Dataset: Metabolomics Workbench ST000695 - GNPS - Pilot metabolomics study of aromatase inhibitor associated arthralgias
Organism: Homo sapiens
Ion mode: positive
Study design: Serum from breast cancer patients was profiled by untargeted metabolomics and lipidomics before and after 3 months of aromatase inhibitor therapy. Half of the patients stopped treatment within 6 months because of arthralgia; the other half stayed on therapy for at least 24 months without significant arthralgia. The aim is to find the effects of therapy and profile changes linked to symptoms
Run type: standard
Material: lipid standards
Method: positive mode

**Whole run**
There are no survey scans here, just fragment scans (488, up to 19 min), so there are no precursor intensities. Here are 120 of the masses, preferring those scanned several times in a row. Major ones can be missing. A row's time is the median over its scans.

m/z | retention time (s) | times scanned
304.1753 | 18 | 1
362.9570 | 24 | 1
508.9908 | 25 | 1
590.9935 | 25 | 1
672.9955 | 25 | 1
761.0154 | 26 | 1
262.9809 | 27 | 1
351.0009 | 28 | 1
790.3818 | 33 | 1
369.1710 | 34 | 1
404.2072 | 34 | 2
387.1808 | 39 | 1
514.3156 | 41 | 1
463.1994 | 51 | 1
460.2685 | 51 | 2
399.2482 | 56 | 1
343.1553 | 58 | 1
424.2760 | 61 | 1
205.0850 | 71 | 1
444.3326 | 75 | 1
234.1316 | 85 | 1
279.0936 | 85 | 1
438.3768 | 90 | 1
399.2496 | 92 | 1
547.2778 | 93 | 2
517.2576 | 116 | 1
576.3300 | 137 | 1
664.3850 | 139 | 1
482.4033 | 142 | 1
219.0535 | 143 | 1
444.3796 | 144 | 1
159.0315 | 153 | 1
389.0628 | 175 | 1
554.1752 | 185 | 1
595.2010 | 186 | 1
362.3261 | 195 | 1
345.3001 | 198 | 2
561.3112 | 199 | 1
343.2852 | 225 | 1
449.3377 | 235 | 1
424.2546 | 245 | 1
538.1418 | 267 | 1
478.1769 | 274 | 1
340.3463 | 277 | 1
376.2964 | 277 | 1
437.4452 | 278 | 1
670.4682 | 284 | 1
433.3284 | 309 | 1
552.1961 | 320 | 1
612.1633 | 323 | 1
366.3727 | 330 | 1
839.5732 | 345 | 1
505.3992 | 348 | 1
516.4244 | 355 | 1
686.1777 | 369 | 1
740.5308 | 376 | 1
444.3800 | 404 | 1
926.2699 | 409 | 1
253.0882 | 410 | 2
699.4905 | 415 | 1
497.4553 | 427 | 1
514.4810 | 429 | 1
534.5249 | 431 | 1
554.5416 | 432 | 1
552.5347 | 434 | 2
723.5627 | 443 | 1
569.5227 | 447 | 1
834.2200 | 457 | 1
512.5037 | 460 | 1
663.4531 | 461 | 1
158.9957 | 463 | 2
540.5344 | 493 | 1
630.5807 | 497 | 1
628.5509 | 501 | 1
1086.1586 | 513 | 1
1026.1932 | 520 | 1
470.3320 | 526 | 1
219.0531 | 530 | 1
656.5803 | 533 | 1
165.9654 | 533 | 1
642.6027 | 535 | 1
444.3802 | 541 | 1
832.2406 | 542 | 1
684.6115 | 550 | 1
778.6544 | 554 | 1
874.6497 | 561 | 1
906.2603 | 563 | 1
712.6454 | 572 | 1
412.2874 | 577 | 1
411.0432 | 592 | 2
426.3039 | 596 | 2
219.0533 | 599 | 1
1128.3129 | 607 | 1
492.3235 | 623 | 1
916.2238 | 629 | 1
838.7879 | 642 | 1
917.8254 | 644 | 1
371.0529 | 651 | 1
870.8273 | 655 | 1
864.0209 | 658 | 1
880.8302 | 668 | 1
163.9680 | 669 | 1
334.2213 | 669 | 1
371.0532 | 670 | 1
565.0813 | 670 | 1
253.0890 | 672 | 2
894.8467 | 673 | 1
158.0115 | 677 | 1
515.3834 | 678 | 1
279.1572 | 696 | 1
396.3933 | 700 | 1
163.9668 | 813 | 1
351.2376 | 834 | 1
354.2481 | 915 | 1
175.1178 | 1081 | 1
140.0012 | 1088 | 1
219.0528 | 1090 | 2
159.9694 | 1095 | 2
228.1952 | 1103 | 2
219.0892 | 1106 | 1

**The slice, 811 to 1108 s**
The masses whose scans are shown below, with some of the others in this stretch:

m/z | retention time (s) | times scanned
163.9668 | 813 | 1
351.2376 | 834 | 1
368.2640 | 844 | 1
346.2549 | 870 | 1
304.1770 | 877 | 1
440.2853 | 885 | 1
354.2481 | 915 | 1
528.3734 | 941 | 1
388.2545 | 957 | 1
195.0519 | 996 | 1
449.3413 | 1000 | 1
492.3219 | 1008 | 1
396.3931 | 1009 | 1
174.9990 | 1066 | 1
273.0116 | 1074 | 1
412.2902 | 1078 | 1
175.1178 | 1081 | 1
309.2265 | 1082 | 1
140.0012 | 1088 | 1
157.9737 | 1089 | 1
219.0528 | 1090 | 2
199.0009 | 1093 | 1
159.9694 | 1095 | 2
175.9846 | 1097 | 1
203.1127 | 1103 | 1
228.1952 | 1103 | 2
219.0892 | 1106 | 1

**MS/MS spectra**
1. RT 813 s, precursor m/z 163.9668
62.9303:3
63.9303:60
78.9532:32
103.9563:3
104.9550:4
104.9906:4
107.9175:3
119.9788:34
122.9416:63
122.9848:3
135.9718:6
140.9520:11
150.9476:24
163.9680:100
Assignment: Reads as inorganic or metal-containing ion.

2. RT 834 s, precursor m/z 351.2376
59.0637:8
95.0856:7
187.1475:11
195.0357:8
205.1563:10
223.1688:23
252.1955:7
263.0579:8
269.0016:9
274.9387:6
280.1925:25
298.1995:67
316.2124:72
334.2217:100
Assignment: By mass alone: 95.0856 C7H11+.

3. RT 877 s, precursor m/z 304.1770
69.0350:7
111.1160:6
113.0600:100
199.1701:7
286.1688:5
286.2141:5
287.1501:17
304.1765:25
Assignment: [M+NH4]+ of C14H22O6; a weak lead is C=C(C)C(=O)OCCOCCOCCOC(=O)C(=C)C or something close to it. Class: Carboxylic acids and derivatives.
Possible structures for C14H22O6 [M+NH4]+ (probability):
- C=C(C)C(=O)OCCOCCOCCOC(=O)C(=C)C: 46%
- something else: 54%
Peaks:
- 69.0350: C4H5O+
- 111.1160: C8H15+ loss of C6H11NO6
- 113.0600: C6H9O2+ loss of C8H17NO4
- 199.1701: C12H23O2+ loss of C2H3NO4
- 287.1501: C14H23O6+ loss of NH3
- 304.1765: C14H26NO6+ precursor

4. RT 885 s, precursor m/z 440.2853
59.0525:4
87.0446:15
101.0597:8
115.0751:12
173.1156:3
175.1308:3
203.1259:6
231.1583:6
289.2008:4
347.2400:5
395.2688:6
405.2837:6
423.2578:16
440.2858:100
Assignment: Neutral losses: NH3 to 423.2578. By mass alone: 87.0446 C4H7O2+.

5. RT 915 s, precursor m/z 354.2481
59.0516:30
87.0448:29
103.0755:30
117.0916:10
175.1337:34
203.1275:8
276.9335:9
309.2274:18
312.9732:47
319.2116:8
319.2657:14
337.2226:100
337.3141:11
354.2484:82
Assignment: Best ion formula, uncertain: C16H36NO7+. The call may need more than this one scan.
Peaks:
- 87.0448: C4H7O2+
- 103.0755: C5H11O2+
- 117.0916: C6H13O2+
- 175.1337: C9H19O3+ loss of C7H17NO4
- 309.2274: C15H33O6+ loss of CH3NO
- 319.2116: C16H31O6+ loss of H2O + NH3
- 337.2226: C16H33O7+ loss of NH3
- 354.2484: C16H36NO7+ precursor

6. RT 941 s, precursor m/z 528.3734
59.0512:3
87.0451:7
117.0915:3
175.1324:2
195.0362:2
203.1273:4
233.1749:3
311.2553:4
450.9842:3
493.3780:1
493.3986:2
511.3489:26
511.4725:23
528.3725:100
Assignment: Best ion formula, uncertain: C25H54NO10+. The call may need more than this one scan.
Peaks:
- 87.0451: C4H7O2+
- 117.0915: C6H13O2+
- 175.1324: C9H19O3+
- 203.1273: C10H19O4+
- 233.1749: C12H25O4+
- 511.3489: C25H51O10+ loss of NH3
- 528.3725: C25H54NO10+ precursor

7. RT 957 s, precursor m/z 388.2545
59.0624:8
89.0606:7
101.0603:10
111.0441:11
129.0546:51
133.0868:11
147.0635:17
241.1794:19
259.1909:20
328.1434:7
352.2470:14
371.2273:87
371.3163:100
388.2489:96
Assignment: Neutral losses: NH3 to 371.2273. By mass alone: 89.0606 C4H9O2+.

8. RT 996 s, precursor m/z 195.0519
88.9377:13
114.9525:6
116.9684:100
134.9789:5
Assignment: Reads as inorganic or metal-containing ion.

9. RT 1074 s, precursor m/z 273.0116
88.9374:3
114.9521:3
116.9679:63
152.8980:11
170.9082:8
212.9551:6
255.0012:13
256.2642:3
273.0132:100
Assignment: Reads as inorganic or metal-containing ion.

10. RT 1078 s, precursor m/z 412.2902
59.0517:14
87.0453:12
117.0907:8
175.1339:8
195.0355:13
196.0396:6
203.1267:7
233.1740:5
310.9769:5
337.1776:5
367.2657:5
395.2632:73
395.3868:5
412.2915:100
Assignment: Tentative formulas, best first: C19H42NO8+, score 0.61. The first would be C19H38O8 as [M+NH4]+. Assuming C19H42NO8+: assigned ions: 395.2632 C19H39O8+, 233.1740 C12H25O4+, 203.1267 C10H19O4+, 175.1339 C9H19O3+, 117.0907 C6H13O2+, 87.0453 C4H7O2+. Neutral losses: NH3 to 395.2632.

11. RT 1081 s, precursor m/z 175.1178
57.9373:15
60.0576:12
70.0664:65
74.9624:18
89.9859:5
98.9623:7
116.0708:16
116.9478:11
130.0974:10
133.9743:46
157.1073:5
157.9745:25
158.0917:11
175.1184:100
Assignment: [M+H]+ of C6H14N4O2; a weak lead is Arginine, NC(N)=NCCCC(N)C(=O)O or something close to it.

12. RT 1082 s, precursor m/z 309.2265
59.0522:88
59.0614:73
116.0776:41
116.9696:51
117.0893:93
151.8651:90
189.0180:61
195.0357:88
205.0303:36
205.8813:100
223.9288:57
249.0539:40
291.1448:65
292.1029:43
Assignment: By mass alone: 59.0614 C2H7N2+.

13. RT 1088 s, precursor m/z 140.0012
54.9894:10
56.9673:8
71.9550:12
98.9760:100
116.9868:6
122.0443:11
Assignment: Reads as inorganic or metal-containing ion.

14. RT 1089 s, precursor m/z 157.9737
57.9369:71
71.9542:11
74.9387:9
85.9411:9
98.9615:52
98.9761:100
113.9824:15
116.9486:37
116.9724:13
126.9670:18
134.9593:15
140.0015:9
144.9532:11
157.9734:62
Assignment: Reads as inorganic or metal-containing ion.

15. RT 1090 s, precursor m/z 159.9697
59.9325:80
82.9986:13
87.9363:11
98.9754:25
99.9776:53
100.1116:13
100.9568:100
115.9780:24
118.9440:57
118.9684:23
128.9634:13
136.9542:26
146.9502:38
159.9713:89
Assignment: Reads as inorganic or metal-containing ion.

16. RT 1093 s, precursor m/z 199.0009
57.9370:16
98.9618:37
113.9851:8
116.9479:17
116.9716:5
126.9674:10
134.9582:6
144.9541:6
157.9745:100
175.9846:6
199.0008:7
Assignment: Reads as inorganic or metal-containing ion.

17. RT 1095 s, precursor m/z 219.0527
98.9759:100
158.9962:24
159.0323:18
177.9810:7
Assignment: Reads as metal adduct ion.

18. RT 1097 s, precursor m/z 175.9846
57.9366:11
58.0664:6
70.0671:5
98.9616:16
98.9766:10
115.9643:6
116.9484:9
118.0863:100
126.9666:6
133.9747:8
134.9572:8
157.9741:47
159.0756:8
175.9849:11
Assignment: Reads as inorganic or metal-containing ion.

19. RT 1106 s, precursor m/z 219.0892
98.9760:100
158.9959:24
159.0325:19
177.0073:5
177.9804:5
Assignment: Reads as metal adduct ion.

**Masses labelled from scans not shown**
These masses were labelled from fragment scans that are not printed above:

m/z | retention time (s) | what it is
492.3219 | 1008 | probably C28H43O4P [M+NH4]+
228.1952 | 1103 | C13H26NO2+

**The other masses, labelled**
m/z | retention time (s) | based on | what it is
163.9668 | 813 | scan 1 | probably an inorganic or metal-containing ion
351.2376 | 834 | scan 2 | unlabelled
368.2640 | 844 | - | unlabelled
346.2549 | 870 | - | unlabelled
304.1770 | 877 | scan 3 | tentatively C=C(C)C(=O)OCCOCCOCCOC(=O)C(=C)C or an isomer, C14H22O6 [M+NH4]+, usually a lab contaminant
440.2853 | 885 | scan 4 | unlabelled
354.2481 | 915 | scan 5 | tentatively C16H36NO7+
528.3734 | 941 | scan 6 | tentatively C25H54NO10+
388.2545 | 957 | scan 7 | unlabelled
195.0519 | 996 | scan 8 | probably an inorganic or metal-containing ion
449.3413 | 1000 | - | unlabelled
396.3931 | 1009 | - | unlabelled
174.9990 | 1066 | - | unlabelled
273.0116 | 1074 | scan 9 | probably an inorganic or metal-containing ion
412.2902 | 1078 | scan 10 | unlabelled
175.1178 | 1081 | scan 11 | tentatively Arginine or an isomer, C6H14N4O2 [M+H]+
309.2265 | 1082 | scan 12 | unlabelled
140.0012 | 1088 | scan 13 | probably an inorganic or metal-containing ion
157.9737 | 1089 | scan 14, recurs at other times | probably an inorganic or metal-containing ion (perhaps background, or a peak's tail)
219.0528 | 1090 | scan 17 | probably a metal adduct ion
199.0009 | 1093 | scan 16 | probably an inorganic or metal-containing ion
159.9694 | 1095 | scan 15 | probably an inorganic or metal-containing ion
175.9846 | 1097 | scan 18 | probably an inorganic or metal-containing ion
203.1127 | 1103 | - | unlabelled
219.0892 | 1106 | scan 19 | probably a metal adduct ion